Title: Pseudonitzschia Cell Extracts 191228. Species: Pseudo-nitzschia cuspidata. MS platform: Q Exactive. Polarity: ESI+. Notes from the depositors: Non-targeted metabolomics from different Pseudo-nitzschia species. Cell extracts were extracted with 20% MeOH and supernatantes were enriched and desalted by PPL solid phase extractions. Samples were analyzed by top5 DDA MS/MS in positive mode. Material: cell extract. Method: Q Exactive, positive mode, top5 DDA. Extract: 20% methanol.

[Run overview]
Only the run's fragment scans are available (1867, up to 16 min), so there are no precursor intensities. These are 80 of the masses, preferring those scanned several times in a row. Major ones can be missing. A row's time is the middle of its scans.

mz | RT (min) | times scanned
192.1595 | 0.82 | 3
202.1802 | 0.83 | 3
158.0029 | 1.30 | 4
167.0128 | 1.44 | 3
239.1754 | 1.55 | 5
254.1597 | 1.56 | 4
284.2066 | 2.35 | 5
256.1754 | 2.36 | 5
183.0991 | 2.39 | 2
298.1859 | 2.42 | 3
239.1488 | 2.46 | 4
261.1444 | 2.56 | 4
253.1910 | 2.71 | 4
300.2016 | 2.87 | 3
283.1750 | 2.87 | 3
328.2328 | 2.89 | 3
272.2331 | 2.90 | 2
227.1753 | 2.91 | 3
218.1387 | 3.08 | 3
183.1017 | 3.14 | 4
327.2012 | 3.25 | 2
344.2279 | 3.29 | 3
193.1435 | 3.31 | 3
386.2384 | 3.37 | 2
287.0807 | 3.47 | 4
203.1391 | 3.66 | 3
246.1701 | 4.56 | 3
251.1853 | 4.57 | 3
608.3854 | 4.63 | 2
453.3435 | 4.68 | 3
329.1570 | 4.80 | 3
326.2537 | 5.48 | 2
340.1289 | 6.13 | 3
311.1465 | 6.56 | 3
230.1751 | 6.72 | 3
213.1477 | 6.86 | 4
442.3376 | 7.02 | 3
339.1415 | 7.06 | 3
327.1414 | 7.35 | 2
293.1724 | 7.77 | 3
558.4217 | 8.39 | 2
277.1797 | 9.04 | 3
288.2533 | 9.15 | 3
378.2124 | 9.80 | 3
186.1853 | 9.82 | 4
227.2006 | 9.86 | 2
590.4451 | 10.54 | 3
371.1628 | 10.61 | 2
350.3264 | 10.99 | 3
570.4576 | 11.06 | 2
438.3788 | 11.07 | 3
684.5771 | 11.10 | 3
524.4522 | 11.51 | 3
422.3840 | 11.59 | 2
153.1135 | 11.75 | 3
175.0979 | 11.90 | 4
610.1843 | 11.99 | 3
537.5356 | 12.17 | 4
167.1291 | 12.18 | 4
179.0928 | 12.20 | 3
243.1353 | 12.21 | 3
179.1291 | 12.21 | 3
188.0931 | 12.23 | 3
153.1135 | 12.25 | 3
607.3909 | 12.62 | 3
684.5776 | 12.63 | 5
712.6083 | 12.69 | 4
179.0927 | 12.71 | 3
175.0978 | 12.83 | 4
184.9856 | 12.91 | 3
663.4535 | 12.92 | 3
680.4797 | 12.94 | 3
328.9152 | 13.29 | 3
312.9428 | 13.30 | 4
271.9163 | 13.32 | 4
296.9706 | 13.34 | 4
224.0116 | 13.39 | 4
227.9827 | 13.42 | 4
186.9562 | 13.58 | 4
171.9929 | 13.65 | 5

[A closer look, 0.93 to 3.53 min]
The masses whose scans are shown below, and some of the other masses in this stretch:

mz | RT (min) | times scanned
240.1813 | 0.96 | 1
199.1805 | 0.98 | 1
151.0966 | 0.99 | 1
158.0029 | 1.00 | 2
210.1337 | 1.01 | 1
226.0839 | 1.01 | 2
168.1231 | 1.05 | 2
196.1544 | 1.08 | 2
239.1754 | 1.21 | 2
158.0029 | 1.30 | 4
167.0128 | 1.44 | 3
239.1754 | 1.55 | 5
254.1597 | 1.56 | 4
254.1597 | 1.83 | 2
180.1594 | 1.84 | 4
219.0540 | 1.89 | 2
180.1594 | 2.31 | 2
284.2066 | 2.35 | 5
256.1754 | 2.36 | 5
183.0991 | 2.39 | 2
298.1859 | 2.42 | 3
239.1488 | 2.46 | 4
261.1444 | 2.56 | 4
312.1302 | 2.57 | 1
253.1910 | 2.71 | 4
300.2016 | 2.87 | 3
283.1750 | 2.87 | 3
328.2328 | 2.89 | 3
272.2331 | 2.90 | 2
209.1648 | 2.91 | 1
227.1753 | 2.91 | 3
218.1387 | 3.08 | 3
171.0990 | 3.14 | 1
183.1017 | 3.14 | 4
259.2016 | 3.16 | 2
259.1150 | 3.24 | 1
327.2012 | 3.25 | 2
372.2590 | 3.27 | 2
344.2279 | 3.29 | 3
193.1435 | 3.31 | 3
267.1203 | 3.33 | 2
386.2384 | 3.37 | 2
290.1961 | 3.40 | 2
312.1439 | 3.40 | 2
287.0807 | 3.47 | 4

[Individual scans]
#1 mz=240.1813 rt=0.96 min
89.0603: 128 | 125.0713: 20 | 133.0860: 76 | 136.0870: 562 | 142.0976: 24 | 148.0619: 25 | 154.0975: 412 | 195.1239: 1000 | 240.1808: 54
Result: Best ion formula, uncertain: C10H26NO5+. This scan alone may not settle the call.
Possible structures for C10H22O5 [M+NH4]+ (probability): 3,6,9,12-Tetraoxatetradecan-1-ol, CCOCCOCCOCCOCCO (0.38); something else (0.62)
Peak assignments: 89.0603 C4H9O2+; 195.1239 C8H19O5+ (loss of C2H7N); 240.1808 precursor

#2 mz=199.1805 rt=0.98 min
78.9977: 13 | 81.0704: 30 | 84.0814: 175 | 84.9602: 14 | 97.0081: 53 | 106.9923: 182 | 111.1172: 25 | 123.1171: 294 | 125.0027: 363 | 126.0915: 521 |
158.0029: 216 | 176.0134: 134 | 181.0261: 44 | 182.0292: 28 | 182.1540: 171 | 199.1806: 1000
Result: [M+H]+ of C11H22N2O; best candidate, uncertain: N-(2,2,6,6-tetramethylpiperidin-4-yl)acetamide, CC(=O)NC1CC(C)(C)NC(C)(C)C1.
Possible structures for C11H22N2O [M+H]+ (probability): N-(2,2,6,6-tetramethylpiperidin-4-yl)acetamide, CC(=O)NC1CC(C)(C)NC(C)(C)C1 (0.52); something else (0.48)
Peak assignments: 81.0704 C6H9+; 84.0814 C5H10N+; 111.1172 C8H15+ (loss of C3H8N2O); 123.1171 C9H15+ (loss of C2H8N2O); 126.0915 C7H12NO+ (loss of C4H11N); 182.1540 C11H20NO+ (loss of NH3); 199.1806 precursor

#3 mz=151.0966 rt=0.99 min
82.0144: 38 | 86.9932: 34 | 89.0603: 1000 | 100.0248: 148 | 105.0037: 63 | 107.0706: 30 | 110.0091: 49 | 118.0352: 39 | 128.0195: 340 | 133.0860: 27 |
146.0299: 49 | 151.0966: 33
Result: Likely Triethylene glycol, OCCOCCOCCO (C6H14O4, [M+H]+). Likely class: Organooxygen compounds.
Possible structures for C6H14O4 [M+H]+ (probability): Triethylene glycol, OCCOCCOCCO (0.80); something else (0.20)
Peak assignments: 89.0603 C4H9O2+ (loss of C2H6O2); 151.0966 precursor

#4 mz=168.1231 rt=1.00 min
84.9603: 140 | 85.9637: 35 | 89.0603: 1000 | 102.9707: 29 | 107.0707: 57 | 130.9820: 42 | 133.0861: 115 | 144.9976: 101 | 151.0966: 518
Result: Elutes with scan 3, and the two masses fit one molecule, C6H14O4, as [M+H]+ there and [M+NH4]+ here. Likely Triethylene glycol, OCCOCCOCCO (C6H14O4, [M+NH4]+). Likely class: Organooxygen compounds.
Possible structures for C6H14O4 [M+NH4]+ (probability): Triethylene glycol, OCCOCCOCCO (0.81); something else (0.19)
Peak assignments: 89.0603 C4H9O2+; 107.0707 C4H11O3+ (loss of C2H7NO); 133.0861 C6H13O3+ (loss of H2O + NH3); 151.0966 C6H15O4+ (loss of NH3)

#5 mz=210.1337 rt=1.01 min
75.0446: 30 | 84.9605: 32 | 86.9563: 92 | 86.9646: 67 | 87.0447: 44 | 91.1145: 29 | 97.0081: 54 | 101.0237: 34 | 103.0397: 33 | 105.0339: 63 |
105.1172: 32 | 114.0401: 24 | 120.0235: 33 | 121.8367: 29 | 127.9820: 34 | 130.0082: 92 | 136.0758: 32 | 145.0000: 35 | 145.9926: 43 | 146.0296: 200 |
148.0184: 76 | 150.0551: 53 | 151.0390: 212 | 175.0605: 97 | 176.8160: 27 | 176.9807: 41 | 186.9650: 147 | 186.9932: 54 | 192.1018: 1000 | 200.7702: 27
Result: Best ion formula, uncertain: C8H20NO5+. This spectrum alone may not be enough to confirm it.

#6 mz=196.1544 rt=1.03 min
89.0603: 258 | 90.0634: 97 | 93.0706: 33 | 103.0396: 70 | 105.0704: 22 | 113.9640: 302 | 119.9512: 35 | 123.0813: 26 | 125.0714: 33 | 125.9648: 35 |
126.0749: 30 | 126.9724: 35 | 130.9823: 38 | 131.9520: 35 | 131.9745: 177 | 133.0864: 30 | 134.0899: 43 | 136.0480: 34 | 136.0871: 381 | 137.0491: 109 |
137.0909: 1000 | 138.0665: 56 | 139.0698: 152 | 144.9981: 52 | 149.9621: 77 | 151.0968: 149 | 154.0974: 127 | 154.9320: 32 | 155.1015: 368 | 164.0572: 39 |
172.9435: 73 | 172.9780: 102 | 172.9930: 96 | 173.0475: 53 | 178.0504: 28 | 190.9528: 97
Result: Best ion formula, uncertain: C8H22NO4+. This spectrum alone may not be enough to confirm it. Much of the strong signal is not assigned to this ion.

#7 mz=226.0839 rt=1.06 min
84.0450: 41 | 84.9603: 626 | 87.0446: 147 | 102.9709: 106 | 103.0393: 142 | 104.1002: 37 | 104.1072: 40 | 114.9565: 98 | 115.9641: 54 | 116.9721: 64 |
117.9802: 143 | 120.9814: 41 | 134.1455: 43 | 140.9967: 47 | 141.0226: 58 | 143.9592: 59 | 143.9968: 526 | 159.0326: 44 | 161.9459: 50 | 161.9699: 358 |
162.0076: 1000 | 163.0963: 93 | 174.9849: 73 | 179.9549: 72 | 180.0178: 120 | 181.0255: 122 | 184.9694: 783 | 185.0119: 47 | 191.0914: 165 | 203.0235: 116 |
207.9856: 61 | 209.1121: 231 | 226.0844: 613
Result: Reads as calcium adduct ion (CaC5H18N2O5+).

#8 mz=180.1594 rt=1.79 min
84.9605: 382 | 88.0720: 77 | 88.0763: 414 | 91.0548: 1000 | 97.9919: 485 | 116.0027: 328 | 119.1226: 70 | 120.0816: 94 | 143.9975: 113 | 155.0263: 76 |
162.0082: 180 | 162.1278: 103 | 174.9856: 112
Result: Not annotated.

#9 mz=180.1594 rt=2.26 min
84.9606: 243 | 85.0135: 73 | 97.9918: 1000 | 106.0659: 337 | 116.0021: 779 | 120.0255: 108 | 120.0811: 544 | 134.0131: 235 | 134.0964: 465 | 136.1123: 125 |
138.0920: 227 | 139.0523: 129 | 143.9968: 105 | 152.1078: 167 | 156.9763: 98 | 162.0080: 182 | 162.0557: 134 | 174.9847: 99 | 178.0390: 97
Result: Not annotated.

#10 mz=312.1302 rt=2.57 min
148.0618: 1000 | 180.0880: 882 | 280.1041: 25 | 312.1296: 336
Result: Likely COCNc1ncnc2c1ncn2C1OC(CO)C(O)C1O (C12H17N5O5, [M+H]+). Likely class: Purine nucleosides.
Possible structures for C12H17N5O5 [M+H]+ (probability): COCNc1ncnc2c1ncn2C1OC(CO)C(O)C1O (0.71); something else (0.29)
Peak assignments: 180.0880 C7H10N5O+; 312.1296 precursor

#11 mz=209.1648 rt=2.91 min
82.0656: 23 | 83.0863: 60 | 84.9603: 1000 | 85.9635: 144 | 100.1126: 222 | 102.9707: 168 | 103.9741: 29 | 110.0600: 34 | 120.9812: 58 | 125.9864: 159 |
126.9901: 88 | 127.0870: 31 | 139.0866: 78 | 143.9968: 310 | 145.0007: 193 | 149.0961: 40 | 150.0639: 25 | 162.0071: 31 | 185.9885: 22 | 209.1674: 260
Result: Composition C12H21N2O+; not identified further. This ion alone may not settle the call. Much of the strong signal is not assigned to this ion.

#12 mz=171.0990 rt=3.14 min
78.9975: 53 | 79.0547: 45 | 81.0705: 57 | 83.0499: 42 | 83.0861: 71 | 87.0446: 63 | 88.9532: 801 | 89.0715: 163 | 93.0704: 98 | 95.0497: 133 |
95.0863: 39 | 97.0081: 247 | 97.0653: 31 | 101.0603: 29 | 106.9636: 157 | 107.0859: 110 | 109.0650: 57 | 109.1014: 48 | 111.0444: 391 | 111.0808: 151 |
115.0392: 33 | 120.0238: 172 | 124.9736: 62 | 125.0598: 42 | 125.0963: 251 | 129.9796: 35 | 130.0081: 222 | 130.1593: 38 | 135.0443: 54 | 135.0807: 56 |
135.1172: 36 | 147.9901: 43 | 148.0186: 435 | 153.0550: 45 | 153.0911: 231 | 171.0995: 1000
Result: Fragments with one fitting formula: 125.0598 C7H9O2+, 111.0444 C6H7O2+, 95.0497 C6H7O+.

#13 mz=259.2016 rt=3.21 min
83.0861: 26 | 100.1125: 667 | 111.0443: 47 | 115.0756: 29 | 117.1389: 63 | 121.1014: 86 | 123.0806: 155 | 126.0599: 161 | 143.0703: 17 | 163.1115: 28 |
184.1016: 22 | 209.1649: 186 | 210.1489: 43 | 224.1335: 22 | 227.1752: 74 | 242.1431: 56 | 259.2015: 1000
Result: Ion C13H27N2O3+, likely [M+H]+ of C13H26N2O3; structure open. Likely class: Fatty Acyls. This scan alone may not settle the call.
Possible structures for C13H26N2O3 [M+H]+ (probability): methyl 6-(6-aminohexylamino)-6-oxohexanoate, COC(=O)CCCCC(=O)NCCCCCCN (0.41); 7-(6-aminohexylamino)-7-oxoheptanoic acid, NCCCCCCNC(=O)CCCCCC(=O)O (0.16); something else (0.43)
Peak assignments: 100.1125 C6H14N+; 111.0443 C6H7O2+; 115.0756 C6H11O2+; 117.1389 C6H17N2+; 121.1014 C9H13+; 123.0806 C8H11O+; 163.1115 C11H15O+; 209.1649 C12H21N2O+; 210.1489 C12H20NO2+; 227.1752 C12H23N2O2+ (loss of CH4O); 259.2015 precursor

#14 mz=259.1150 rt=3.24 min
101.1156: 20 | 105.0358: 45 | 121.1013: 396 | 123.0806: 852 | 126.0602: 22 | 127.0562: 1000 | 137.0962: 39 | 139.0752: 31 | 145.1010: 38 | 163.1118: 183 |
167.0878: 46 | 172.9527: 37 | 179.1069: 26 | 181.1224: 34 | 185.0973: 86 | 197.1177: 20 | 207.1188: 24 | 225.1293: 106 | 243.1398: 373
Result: Fragments with one fitting formula: 123.0806 C8H11O+, 121.1013 C9H13+.

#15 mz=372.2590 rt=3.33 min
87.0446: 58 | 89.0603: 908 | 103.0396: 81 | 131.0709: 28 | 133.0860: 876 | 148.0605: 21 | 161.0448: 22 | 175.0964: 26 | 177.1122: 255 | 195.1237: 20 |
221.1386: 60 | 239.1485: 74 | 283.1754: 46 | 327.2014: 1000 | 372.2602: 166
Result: Ion C16H38NO8+, likely [M+NH4]+ of C16H34O8; structure open. Likely class: Organooxygen compounds.
Possible structures for C16H34O8 [M+NH4]+ (probability): CCOCCOCCOCCOCCOCCOCCOCCO (0.20); something else (0.80)
Peak assignments: 87.0446 C4H7O2+; 89.0603 C4H9O2+; 103.0396 C4H7O3+; 133.0860 C6H13O3+; 177.1122 C8H17O4+; 283.1754 C12H27O7+ (loss of C4H11NO); 327.2014 C14H31O8+ (loss of C2H7N); 372.2602 precursor

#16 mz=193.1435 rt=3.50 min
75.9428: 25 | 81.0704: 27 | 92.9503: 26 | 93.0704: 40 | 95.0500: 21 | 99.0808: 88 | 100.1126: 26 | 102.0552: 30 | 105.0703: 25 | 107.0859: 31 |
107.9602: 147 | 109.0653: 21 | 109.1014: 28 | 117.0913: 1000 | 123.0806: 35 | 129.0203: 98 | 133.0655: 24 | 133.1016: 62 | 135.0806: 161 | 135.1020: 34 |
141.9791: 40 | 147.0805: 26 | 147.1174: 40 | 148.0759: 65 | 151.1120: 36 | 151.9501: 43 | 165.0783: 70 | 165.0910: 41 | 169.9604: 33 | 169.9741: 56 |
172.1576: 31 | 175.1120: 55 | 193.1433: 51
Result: Ion C9H21O4+, likely [M+H]+ of C9H20O4; structure open.
Peak assignments: 99.0808 C6H11O+; 117.0913 C6H13O2+ (loss of C3H8O2); 193.1433 precursor

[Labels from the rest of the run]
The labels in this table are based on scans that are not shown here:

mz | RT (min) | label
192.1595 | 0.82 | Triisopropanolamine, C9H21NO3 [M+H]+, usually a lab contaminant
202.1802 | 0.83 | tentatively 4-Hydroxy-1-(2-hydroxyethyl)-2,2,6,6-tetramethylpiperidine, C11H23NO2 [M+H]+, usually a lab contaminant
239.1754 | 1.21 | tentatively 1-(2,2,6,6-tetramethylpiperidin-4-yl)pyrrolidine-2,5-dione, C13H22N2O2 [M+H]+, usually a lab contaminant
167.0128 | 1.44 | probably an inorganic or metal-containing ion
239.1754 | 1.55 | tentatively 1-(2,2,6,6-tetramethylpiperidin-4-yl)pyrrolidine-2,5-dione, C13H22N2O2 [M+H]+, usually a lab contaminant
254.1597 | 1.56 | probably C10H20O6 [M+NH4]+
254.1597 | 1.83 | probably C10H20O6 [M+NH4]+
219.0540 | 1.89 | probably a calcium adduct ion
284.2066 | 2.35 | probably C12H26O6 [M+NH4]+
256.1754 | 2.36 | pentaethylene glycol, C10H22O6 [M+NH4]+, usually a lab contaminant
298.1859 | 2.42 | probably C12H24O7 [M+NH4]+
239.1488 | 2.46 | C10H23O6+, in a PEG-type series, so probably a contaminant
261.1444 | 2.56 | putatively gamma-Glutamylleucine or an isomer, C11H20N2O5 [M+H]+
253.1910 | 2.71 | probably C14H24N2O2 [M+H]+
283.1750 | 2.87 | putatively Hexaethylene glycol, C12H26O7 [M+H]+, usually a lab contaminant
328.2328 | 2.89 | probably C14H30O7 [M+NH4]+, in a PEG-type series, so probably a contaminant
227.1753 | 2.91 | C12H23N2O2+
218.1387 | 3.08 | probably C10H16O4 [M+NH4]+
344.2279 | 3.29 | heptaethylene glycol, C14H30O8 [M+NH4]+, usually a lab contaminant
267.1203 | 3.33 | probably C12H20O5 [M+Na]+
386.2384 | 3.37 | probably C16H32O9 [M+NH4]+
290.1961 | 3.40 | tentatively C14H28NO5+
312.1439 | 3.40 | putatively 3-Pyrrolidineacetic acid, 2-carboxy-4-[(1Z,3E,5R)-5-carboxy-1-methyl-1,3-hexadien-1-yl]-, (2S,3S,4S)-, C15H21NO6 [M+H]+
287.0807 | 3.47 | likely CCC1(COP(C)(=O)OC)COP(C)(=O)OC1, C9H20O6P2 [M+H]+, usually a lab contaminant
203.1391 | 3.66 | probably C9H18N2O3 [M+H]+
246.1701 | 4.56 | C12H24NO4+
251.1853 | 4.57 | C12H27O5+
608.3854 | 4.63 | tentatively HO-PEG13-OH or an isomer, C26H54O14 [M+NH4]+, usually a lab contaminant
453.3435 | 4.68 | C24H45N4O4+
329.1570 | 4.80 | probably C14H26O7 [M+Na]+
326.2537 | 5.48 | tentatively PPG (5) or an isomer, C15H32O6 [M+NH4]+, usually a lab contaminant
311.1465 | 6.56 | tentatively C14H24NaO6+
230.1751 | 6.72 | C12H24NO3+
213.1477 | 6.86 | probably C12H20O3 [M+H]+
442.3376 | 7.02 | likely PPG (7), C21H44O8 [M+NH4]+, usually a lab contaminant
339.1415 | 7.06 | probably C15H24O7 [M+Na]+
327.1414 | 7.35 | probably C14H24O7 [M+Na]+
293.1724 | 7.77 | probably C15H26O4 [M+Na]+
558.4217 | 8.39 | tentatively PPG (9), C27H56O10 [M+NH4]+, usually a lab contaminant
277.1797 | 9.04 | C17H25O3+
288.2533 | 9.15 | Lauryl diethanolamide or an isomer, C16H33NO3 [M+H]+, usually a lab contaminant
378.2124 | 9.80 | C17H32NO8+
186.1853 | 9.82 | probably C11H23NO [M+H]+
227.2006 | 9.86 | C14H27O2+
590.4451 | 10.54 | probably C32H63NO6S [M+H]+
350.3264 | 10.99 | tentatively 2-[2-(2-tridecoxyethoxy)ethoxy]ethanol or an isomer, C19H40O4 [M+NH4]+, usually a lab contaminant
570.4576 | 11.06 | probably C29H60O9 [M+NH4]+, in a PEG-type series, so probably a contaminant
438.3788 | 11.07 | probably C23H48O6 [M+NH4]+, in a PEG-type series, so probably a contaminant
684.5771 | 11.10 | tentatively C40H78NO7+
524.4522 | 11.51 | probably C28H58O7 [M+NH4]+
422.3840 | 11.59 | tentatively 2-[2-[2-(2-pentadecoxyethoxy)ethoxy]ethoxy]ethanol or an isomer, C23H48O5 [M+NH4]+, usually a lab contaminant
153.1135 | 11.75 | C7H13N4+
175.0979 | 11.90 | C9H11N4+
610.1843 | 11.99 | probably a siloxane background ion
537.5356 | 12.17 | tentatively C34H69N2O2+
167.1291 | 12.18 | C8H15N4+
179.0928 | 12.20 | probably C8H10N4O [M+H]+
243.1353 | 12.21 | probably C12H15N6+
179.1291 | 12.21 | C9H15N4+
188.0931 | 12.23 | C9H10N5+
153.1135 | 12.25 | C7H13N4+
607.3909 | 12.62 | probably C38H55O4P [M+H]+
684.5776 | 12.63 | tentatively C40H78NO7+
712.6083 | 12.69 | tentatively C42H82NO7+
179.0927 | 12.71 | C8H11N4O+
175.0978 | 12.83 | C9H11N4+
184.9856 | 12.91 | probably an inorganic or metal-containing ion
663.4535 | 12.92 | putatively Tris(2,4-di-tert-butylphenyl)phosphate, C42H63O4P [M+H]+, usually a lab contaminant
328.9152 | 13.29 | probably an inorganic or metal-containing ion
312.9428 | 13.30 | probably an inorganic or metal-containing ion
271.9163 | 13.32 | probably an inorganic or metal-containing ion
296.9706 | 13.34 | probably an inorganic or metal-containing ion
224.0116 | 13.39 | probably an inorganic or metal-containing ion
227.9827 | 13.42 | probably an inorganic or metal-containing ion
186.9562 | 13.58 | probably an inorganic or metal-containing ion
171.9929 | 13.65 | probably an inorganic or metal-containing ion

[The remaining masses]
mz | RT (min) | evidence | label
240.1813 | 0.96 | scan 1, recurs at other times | tentatively C10H26NO5+ (perhaps background, or a peak's tail)
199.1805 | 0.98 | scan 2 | tentatively N-(2,2,6,6-tetramethylpiperidin-4-yl)acetamide, C11H22N2O [M+H]+, usually a lab contaminant
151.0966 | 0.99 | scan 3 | likely Triethylene glycol, C6H14O4 [M+H]+, usually a lab contaminant
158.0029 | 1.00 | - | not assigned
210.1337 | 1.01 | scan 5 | tentatively C8H20NO5+
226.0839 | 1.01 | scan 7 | probably a calcium adduct ion
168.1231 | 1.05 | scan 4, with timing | probably [M+NH4]+ of the molecule that gives 151.0966 (likely Triethylene glycol), usually a lab contaminant
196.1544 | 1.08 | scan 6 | tentatively C8H22NO4+ (the spectrum may be mixed)
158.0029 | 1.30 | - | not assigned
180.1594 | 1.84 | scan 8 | not assigned
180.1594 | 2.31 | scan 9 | not assigned
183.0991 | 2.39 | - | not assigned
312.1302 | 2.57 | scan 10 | likely COCNc1ncnc2c1ncn2C1OC(CO)C(O)C1O, C12H17N5O5 [M+H]+
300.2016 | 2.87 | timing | probably [M+NH4]+ of the molecule that gives 283.1750 (putatively Hexaethylene glycol), usually a lab contaminant
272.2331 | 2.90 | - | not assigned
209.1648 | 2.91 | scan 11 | probably C12H21N2O+ (the spectrum may be mixed)
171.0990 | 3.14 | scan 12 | not assigned
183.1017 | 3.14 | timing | probably [M+H-H2O]+ of the molecule that gives 218.1387 (C10H16O4)
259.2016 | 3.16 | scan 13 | probably C13H26N2O3 [M+H]+
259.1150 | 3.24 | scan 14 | not assigned
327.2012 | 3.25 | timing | probably [M+H]+ of the molecule that gives 344.2279 (heptaethylene glycol), usually a lab contaminant
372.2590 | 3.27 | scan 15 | probably C16H34O8 [M+NH4]+, in a PEG-type series, so probably a contaminant
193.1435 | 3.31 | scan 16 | probably C9H20O4 [M+H]+
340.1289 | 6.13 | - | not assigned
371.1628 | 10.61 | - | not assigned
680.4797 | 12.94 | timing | probably [M+NH4]+ of the molecule that gives 663.4535 (putatively Tris(2,4-di-tert-butylphenyl)phosphate), usually a lab contaminant

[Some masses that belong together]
- At 0.99 min, 2 masses probably come from one molecule, likely Triethylene glycol (C6H14O4), usually a lab contaminant: 151.0966 [M+H]+ and 168.1231 [M+NH4]+.
- At 2.87 min, 2 masses probably come from one molecule, putatively Hexaethylene glycol (C12H26O7), usually a lab contaminant: 283.1750 [M+H]+ and 300.2016 [M+NH4]+.
- At 3.08 min, 2 masses probably come from one molecule, C10H16O4: 218.1387 [M+NH4]+ and 183.1017 [M+H-H2O]+.
- At 3.29 min, 2 masses probably come from one molecule, heptaethylene glycol (C14H30O8), usually a lab contaminant: 344.2279 [M+NH4]+ and 327.2012 [M+H]+.
- At 12.92 min, 2 masses probably come from one molecule, putatively Tris(2,4-di-tert-butylphenyl)phosphate (C42H63O4P), usually a lab contaminant: 663.4535 [M+H]+ and 680.4797 [M+NH4]+.